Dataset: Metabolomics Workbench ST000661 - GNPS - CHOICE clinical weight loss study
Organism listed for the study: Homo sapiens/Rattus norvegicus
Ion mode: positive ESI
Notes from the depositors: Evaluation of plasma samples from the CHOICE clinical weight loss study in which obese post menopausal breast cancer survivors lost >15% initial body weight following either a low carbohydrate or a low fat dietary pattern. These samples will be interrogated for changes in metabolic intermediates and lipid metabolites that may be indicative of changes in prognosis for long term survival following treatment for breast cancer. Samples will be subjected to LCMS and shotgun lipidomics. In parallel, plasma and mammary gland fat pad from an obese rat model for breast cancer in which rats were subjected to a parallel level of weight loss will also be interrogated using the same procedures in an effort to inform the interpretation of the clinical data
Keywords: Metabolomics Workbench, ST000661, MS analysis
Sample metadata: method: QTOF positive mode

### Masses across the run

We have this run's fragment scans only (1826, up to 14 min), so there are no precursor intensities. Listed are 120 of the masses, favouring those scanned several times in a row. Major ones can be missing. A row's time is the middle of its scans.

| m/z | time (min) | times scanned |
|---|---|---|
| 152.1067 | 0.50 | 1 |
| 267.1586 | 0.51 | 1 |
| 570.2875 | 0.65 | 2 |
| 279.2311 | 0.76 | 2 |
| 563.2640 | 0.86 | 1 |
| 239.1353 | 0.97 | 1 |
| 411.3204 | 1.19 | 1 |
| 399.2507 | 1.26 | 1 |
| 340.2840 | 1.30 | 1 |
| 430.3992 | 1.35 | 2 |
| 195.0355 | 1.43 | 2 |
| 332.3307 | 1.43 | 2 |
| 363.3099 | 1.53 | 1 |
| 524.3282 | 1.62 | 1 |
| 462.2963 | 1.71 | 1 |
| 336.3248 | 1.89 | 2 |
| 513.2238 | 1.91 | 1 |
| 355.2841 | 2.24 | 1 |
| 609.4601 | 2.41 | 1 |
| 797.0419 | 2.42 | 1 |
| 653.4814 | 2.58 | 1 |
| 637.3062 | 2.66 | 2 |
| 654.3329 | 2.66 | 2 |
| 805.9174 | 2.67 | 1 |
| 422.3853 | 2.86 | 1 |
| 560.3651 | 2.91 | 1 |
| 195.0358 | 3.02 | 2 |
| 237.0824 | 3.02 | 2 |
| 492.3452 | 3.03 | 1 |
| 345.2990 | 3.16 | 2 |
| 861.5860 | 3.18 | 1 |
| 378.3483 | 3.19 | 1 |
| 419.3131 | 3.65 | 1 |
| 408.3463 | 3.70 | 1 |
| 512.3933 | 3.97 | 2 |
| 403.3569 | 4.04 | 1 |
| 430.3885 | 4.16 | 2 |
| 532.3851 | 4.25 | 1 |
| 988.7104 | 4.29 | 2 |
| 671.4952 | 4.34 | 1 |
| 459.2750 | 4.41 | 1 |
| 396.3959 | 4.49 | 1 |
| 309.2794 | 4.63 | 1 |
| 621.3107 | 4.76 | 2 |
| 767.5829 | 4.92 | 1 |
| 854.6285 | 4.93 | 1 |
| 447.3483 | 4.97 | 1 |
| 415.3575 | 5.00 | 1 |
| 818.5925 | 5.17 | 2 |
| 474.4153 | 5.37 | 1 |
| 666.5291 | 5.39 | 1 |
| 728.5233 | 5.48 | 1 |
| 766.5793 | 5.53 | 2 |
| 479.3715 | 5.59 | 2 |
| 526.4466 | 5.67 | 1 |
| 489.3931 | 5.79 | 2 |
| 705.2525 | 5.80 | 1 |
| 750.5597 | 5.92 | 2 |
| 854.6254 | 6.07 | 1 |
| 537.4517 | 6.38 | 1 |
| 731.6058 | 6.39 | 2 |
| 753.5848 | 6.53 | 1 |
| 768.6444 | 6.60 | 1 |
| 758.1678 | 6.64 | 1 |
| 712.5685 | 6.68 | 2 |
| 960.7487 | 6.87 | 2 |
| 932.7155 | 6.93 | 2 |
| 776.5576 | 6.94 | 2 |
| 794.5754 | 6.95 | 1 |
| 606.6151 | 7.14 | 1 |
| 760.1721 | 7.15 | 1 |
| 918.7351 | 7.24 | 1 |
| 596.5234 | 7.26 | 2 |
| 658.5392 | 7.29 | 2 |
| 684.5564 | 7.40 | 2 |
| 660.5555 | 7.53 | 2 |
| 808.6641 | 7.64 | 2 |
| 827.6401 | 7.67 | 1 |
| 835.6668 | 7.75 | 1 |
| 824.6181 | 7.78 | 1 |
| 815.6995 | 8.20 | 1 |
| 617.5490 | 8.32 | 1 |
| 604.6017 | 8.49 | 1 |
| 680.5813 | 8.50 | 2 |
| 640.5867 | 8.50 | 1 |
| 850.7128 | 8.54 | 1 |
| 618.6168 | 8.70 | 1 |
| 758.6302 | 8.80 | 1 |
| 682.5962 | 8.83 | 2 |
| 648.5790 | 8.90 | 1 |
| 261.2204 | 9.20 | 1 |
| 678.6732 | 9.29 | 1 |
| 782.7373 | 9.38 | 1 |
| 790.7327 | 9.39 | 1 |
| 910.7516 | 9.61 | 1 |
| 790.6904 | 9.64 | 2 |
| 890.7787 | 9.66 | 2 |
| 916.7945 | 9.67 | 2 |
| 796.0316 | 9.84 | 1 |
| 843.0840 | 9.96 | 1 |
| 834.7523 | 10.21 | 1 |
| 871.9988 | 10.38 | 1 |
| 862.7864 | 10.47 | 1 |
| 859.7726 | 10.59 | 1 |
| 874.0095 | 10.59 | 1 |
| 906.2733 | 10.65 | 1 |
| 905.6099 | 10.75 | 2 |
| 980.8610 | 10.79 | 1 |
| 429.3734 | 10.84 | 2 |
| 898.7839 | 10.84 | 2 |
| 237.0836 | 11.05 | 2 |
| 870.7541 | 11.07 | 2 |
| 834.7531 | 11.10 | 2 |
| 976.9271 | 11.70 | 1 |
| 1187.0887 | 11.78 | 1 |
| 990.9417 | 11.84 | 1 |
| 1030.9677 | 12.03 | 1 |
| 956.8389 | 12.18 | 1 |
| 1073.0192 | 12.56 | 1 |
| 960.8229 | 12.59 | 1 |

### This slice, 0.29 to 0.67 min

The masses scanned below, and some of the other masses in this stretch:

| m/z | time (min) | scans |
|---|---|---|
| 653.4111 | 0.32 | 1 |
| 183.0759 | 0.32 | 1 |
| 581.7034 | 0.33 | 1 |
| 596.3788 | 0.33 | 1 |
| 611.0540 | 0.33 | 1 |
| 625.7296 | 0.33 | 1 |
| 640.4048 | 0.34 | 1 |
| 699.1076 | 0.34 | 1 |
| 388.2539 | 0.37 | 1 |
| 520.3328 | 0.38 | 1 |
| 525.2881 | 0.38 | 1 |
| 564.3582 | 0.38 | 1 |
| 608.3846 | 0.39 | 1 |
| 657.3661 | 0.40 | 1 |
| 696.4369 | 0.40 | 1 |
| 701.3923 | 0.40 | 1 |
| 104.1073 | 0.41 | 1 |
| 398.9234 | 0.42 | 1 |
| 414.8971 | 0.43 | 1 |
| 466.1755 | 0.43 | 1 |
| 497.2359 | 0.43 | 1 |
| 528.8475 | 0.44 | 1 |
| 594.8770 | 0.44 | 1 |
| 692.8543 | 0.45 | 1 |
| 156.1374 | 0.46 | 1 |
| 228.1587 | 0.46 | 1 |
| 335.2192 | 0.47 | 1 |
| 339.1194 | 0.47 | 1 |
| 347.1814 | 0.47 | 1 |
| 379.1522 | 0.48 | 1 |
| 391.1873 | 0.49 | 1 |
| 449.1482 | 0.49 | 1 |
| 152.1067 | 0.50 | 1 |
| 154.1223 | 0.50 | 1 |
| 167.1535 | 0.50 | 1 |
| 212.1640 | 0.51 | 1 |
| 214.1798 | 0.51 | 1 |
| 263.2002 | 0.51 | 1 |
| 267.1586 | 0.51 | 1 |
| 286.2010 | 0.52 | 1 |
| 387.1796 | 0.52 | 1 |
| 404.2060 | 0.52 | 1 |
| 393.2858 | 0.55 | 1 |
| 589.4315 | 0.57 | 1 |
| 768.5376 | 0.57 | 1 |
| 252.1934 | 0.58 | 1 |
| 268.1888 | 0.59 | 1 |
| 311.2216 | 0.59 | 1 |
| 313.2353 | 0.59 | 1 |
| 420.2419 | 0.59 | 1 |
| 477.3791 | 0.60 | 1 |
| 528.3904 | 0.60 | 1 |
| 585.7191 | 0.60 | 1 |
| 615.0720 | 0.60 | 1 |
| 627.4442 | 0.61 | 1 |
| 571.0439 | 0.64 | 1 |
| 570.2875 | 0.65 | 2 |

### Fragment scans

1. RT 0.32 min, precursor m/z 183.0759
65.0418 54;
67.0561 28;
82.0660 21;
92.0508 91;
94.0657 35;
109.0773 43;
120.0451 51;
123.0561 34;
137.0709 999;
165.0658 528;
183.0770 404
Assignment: Likely formula C8H10N2O3 ([M+H]+, ion C8H11N2O3+). Confidence 0.95.
Peaks:
- 183.0770 = precursor
- 165.0658 = C8H9N2O2+ (loss of H2O)
- 137.0709 = C7H9N2O+ (loss of CH2O2)
- 120.0451 = C7H6NO+ (loss of CH5NO2)

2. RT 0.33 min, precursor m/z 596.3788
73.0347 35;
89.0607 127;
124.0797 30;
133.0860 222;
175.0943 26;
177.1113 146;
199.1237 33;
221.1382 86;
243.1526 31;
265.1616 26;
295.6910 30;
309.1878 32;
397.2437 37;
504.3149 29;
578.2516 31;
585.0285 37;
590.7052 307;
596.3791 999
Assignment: Ion formula probably C32H54NO9+. This spectrum alone may not be enough to confirm it. Confidence 0.60.
Peaks:
- 596.3791 = precursor
- 504.3149 = C25H46NO9+ (loss of C7H8)
- 397.2437 = C18H37O9+

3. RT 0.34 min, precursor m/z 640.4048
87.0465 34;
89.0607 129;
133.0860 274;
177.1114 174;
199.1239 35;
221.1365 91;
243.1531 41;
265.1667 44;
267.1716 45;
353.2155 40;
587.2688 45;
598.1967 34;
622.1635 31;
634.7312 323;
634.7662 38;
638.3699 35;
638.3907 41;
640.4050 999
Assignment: Low-mass fragments fit 89.0607 C4H9O2+.

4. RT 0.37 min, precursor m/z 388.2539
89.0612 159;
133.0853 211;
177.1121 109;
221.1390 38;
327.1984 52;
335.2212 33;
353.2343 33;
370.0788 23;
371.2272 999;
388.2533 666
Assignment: [M+NH4]+ of C16H34O9; a weak lead is Octaethylene glycol, OCCOCCOCCOCCOCCOCCOCCOCCO or something close to it. This spectrum alone may not be enough to confirm it. Confidence 0.56.
Peaks:
- 388.2533 = precursor
- 371.2272 = C16H35O9+ (loss of NH3)
- 177.1121 = C8H17O4+
- 133.0853 = C6H13O3+
Candidates for C16H34O9 [M+NH4]+, with the chance of each:
- Octaethylene glycol, OCCOCCOCCOCCOCCOCCOCCOCCO: 38%
- not listed: 62%

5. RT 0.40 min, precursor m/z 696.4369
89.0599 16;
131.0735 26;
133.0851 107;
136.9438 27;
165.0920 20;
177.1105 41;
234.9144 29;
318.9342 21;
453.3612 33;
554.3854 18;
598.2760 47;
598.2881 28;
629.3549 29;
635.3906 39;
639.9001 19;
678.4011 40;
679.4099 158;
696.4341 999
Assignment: Tentatively HO-PEG15-OH, OCCOCCOCCOCCOCCOCCOCCOCCOCCOCCOCCOCCOCCOCCOCCO (C30H62O16, [M+NH4]+). Confidence 0.69.
Peaks:
- 696.4341 = precursor
- 679.4099 = C30H63O16+ (loss of NH3)
- 165.0920 = C10H13O2+
- 133.0851 = C6H13O3+
- 89.0599 = C4H9O2+
Candidates for C30H62O16 [M+NH4]+, with the chance of each:
- HO-PEG15-OH, OCCOCCOCCOCCOCCOCCOCCOCCOCCOCCOCCOCCOCCOCCOCCO: 69%
- not listed: 31%

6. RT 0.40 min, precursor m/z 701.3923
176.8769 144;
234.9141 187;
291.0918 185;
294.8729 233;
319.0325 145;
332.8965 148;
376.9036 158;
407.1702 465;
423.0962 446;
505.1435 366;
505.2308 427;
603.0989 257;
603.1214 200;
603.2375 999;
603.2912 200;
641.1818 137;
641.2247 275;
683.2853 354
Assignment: Elutes with scan 5, and the two masses fit one molecule, C30H62O16, as [M+NH4]+ there and [M+Na]+ here. That would make the ion C30H62NaO16+.

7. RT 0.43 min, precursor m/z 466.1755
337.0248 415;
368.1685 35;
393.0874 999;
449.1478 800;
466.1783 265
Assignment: Unassigned.

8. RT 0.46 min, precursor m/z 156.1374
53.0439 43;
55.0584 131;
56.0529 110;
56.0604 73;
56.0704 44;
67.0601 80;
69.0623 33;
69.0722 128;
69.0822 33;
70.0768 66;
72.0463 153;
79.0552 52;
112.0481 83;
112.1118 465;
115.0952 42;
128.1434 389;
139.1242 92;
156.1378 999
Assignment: The ion is C9H18NO+. A better scan would help confirm this. Confidence 0.96.
Peaks:
- 156.1378 = precursor
- 128.1434 = C8H18N+ (loss of CO)
- 112.1118 = C7H14N+ (loss of C2H4O)
- 79.0552 = C6H7+

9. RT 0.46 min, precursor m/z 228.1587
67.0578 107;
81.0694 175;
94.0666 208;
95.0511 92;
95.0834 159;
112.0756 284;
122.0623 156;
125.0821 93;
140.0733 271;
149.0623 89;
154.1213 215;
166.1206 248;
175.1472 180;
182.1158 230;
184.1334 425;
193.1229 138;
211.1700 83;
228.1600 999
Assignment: The ion is C12H22NO3+.

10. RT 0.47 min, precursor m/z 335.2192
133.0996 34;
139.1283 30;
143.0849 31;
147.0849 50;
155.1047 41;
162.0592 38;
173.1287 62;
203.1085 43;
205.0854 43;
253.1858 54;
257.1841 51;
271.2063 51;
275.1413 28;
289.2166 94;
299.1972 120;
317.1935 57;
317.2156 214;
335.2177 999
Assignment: Low-mass fragments fit 143.0849 C11H11+.

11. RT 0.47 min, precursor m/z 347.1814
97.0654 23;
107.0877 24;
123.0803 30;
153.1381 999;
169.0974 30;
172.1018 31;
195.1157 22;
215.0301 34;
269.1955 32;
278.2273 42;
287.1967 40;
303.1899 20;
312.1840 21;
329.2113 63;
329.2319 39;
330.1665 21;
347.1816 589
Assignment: Ranked ion formulas (unconfirmed): C15H27N2O7+, score 0.13. Low-mass fragments fit 153.1381 C9H17N2+.

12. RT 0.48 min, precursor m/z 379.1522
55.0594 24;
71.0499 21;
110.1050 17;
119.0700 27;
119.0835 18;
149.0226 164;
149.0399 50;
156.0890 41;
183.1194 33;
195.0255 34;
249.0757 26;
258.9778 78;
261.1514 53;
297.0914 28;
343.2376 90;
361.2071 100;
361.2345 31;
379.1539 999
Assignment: Low-mass fragments fit 119.0700 C5H11O3+, 71.0499 C4H7O+.

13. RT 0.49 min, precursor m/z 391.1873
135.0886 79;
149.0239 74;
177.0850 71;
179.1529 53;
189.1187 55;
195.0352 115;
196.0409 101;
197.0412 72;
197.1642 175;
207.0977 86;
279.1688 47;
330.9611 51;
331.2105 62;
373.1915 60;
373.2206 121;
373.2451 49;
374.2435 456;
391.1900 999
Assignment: The ion is C23H28NaO4+. This ion alone may not settle the call.

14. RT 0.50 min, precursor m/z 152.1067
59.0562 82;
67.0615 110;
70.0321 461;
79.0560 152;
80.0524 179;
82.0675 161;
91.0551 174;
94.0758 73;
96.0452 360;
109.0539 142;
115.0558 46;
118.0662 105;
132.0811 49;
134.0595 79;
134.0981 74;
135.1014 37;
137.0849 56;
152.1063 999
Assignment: Ion formula probably C9H14NO+.

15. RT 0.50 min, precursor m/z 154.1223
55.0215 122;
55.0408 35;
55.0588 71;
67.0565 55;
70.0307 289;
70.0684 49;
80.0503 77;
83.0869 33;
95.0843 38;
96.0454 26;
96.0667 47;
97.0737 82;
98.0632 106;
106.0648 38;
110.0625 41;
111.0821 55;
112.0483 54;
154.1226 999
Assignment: Ion formula probably C9H16NO+. Possibly formed in the source.

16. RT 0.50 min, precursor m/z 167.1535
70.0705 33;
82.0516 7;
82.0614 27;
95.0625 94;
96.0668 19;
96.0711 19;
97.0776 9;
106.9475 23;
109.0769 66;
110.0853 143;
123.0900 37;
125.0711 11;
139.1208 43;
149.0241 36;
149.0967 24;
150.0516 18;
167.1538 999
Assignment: Low-mass fragments fit 109.0769 C6H9N2+.

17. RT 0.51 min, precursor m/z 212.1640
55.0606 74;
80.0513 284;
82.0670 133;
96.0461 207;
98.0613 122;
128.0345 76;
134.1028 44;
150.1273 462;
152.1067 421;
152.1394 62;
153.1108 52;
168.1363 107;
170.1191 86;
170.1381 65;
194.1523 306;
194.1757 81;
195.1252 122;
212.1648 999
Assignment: Ion formula probably C12H22NO2+. This spectrum alone may not be enough to confirm it.

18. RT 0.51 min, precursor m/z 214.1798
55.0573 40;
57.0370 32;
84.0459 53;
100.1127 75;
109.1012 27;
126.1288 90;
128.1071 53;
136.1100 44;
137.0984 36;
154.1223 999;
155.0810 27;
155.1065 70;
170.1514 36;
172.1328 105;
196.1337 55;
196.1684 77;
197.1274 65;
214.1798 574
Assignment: Likely formula C12H23NO2 ([M+H]+, ion C12H24NO2+). Confidence 0.81.
Peaks:
- 214.1798 = precursor
- 172.1328 = C9H18NO2+ (loss of C3H6)
- 155.1065 = C9H15O2+ (loss of C3H9N)
- 154.1223 = C9H16NO+ (loss of C3H8O)
- 128.1071 = C7H14NO+ (loss of C5H10O)
- 126.1288 = C8H16N+ (loss of C4H8O2)
- 100.1127 = C6H14N+

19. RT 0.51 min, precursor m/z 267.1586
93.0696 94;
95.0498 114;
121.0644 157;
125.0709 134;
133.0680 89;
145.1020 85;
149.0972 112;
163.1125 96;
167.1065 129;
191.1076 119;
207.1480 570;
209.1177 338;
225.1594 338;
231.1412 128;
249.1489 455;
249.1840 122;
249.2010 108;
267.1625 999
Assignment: Mass differences fit H2O to 249.1489. Low-mass fragments fit 163.1125 C11H15O+, 149.0972 C10H13O+, 145.1020 C11H13+, 95.0498 C6H7O+, 93.0696 C7H9+.

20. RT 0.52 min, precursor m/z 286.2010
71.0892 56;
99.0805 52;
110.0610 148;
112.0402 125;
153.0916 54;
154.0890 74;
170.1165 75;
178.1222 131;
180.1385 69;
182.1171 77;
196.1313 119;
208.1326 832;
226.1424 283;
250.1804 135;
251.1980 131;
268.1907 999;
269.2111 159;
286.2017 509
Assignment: The ion is C15H28NO4+. Confidence 0.99.
Peaks:
- 286.2017 = precursor
- 268.1907 = C15H26NO3+ (loss of H2O)
- 250.1804 = C15H24NO2+ (loss of 2 H2O)
- 208.1326 = C12H18NO2+
- 182.1171 = C10H16NO2+
- 180.1385 = C11H18NO+
- 153.0916 = C9H13O2+
- 112.0402 = C5H6NO2+
- 110.0610 = C6H8NO+
- 99.0805 = C6H11O+

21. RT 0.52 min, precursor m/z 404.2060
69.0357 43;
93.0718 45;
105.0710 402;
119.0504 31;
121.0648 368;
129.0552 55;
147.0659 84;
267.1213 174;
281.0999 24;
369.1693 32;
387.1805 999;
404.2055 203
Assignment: Likely formula C22H26O6 ([M+NH4]+, ion C22H30NO6+). Confidence 0.99.
Peaks:
- 404.2055 = precursor
- 387.1805 = C22H27O6+ (loss of NH3)
- 267.1213 = C14H19O5+
- 147.0659 = C6H11O4+
- 129.0552 = C6H9O3+
- 121.0648 = C8H9O+
- 105.0710 = C8H9+
Candidates for C22H26O6 [M+NH4]+, with the chance of each:
- Cc1ccc(C2OC3COC(c4ccc(C)cc4)OC3C(C(O)CO)O2)cc1: 47%
- Cc1cccc(C2OC3COC(c4cccc(C)c4)OC3C(C(O)CO)O2)c1: 6%
- Cc1ccccc1C1OC2COC(c3ccccc3C)OC2C(C(O)CO)O1: 5%
- Cc1ccc(C2OCC(C3OC(c4ccc(C)cc4)OC3C(O)CO)O2)cc1: 4%
- not listed: 38%

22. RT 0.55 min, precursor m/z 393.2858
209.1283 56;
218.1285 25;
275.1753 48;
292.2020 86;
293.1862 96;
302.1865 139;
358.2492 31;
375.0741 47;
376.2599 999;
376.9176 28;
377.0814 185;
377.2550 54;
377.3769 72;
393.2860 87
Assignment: The ion is C21H37N4O3+. Confidence 0.97. Class: Benzene and substituted derivatives.
Peaks:
- 393.2860 = precursor
- 377.2550 = C20H33N4O3+ (loss of CH4)
- 376.2599 = C21H34N3O3+ (loss of NH3)
- 302.1865 = C19H26O3+•
- 293.1862 = C16H25N2O3+
- 292.2020 = C16H26N3O2+
- 275.1753 = C16H23N2O2+
- 209.1283 = C11H17N2O2+

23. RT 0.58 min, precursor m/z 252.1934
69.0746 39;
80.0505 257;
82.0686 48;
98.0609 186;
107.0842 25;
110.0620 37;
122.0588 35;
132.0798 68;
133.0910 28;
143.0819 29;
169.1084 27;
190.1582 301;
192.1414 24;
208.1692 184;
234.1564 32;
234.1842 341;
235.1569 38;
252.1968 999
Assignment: The ion is C15H26NO2+. Confidence 0.99.
Peaks:
- 252.1968 = precursor
- 234.1842 = C15H24NO+ (loss of H2O)
- 208.1692 = C13H22NO+ (loss of C2H4O)
- 190.1582 = C13H20N+ (loss of C2H6O2)
- 98.0609 = C5H8NO+
- 80.0505 = C5H6N+

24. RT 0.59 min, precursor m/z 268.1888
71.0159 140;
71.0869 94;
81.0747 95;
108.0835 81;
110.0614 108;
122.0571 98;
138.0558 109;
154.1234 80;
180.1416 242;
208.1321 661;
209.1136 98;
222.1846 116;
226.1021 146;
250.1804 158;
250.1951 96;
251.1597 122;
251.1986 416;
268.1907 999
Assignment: Mass differences fit CH2O2 to 222.1846.

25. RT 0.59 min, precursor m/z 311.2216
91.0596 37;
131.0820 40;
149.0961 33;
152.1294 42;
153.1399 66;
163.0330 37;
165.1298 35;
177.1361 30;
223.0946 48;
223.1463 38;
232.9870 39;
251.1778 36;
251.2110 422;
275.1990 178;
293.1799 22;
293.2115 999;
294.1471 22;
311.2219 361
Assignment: Tentatively the lipid FA 18:3;O2 (C18H30O4, [M+H]+). Confidence 0.53.
Peaks:
- 311.2219 = precursor
- 293.2115 = C18H29O3+ (loss of H2O)
- 275.1990 = C18H27O2+ (loss of 2 H2O)

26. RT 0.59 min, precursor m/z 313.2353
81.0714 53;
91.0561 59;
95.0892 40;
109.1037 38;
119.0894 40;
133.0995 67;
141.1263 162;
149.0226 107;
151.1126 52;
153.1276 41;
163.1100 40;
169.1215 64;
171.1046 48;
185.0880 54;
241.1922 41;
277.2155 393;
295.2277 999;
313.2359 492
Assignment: The ion is C18H33O4+. This ion alone may not settle the call. Confidence 0.92.
Peaks:
- 313.2359 = precursor
- 295.2277 = C18H31O3+ (loss of H2O)
- 277.2155 = C18H29O2+ (loss of 2 H2O)
- 169.1215 = C10H17O2+
- 153.1276 = C10H17O+
- 151.1126 = C10H15O+

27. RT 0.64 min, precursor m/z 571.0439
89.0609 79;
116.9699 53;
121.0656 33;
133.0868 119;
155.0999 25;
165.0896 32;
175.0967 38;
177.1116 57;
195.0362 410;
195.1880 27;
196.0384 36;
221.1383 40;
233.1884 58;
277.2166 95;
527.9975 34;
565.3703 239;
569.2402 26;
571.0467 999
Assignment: Low-mass fragments fit 133.0868 C6H13O3+, 121.0656 C8H9O+.

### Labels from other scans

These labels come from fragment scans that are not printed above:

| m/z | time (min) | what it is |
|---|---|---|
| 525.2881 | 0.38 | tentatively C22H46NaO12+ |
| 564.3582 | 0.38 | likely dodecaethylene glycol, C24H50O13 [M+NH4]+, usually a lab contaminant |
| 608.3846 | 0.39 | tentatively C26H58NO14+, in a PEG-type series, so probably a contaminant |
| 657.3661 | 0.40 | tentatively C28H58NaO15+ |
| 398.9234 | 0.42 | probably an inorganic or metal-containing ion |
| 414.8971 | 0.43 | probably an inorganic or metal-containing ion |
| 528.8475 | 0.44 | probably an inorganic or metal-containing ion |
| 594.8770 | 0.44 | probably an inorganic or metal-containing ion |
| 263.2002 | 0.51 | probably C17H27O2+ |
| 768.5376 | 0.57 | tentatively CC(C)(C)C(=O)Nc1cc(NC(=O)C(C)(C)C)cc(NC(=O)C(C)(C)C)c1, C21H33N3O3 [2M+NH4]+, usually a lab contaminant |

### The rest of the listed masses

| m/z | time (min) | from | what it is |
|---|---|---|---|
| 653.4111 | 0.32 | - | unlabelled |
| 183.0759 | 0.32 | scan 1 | probably C8H10N2O3 [M+H]+ |
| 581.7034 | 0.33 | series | likely an ethoxylated polymer, one of a series with steps of C2H4O |
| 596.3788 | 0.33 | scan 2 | tentatively C32H54NO9+, in a PEG-type series, so probably a contaminant |
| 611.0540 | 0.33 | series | likely an ethoxylated polymer, one of a series with steps of C2H4O |
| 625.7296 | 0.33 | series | likely an ethoxylated polymer, one of a series with steps of C2H4O |
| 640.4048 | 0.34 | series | likely an ethoxylated polymer, one of a series with steps of C2H4O |
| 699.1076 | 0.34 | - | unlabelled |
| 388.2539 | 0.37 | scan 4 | tentatively Octaethylene glycol or an isomer, C16H34O9 [M+NH4]+, usually a lab contaminant |
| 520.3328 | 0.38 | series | likely an ethoxylated polymer, one of a series with steps of C2H4O |
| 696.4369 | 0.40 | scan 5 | tentatively HO-PEG15-OH, C30H62O16 [M+NH4]+, usually a lab contaminant |
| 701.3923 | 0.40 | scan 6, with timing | probably [M+Na]+ of the molecule that gives 696.4369 (tentatively HO-PEG15-OH), usually a lab contaminant |
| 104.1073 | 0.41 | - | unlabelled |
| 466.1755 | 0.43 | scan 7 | unlabelled |
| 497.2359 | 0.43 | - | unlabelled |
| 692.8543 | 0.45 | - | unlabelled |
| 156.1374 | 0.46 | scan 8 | probably C9H18NO+ |
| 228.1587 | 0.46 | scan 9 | probably C12H22NO3+ |
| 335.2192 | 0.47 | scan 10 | unlabelled |
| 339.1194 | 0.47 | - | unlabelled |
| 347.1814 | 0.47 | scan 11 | unlabelled |
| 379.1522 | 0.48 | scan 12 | unlabelled |
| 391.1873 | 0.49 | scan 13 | probably C23H28NaO4+ |
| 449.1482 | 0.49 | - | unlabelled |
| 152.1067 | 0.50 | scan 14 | tentatively C9H14NO+ |
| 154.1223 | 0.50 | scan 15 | tentatively C9H16NO+ |
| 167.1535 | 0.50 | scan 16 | unlabelled |
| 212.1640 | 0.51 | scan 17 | tentatively C12H22NO2+ |
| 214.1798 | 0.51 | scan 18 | probably C12H23NO2 [M+H]+ |
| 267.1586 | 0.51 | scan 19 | unlabelled |
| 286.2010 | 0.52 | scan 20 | C15H28NO4+ |
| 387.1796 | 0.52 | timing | probably [M+H]+ of the molecule that gives 404.2060 (C22H26O6) |
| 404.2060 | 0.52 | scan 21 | probably C22H26O6 [M+NH4]+ |
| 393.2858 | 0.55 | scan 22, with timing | probably [M+NH4]+ of the molecule that gives 768.5376 (C21H33N3O3), usually a lab contaminant |
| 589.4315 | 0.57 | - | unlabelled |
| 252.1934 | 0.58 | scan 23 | C15H26NO2+ |
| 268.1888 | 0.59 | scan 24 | unlabelled |
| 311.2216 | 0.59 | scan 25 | tentatively FA 18:3;O2, C18H30O4 [M+H]+ |
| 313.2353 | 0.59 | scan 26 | probably C18H33O4+ |
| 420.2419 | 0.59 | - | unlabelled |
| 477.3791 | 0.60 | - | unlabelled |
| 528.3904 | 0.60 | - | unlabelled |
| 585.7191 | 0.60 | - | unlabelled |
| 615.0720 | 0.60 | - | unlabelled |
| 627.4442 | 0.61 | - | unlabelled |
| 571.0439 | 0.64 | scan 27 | unlabelled |
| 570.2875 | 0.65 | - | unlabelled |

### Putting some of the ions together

- At 0.40 min, 2 masses probably come from one molecule, tentatively HO-PEG15-OH (C30H62O16), usually a lab contaminant: 696.4369 [M+NH4]+ and 701.3923 [M+Na]+.
- At 0.52 min, 2 masses probably come from one molecule, C22H26O6: 404.2060 [M+NH4]+ and 387.1796 [M+H]+.
- At 0.57 min, 2 masses probably come from one molecule, tentatively CC(C)(C)C(=O)Nc1cc(NC(=O)C(C)(C)C)cc(NC(=O)C(C)(C)C)c1 (C21H33N3O3), usually a lab contaminant: 768.5376 [2M+NH4]+ and 393.2858 [M+NH4]+.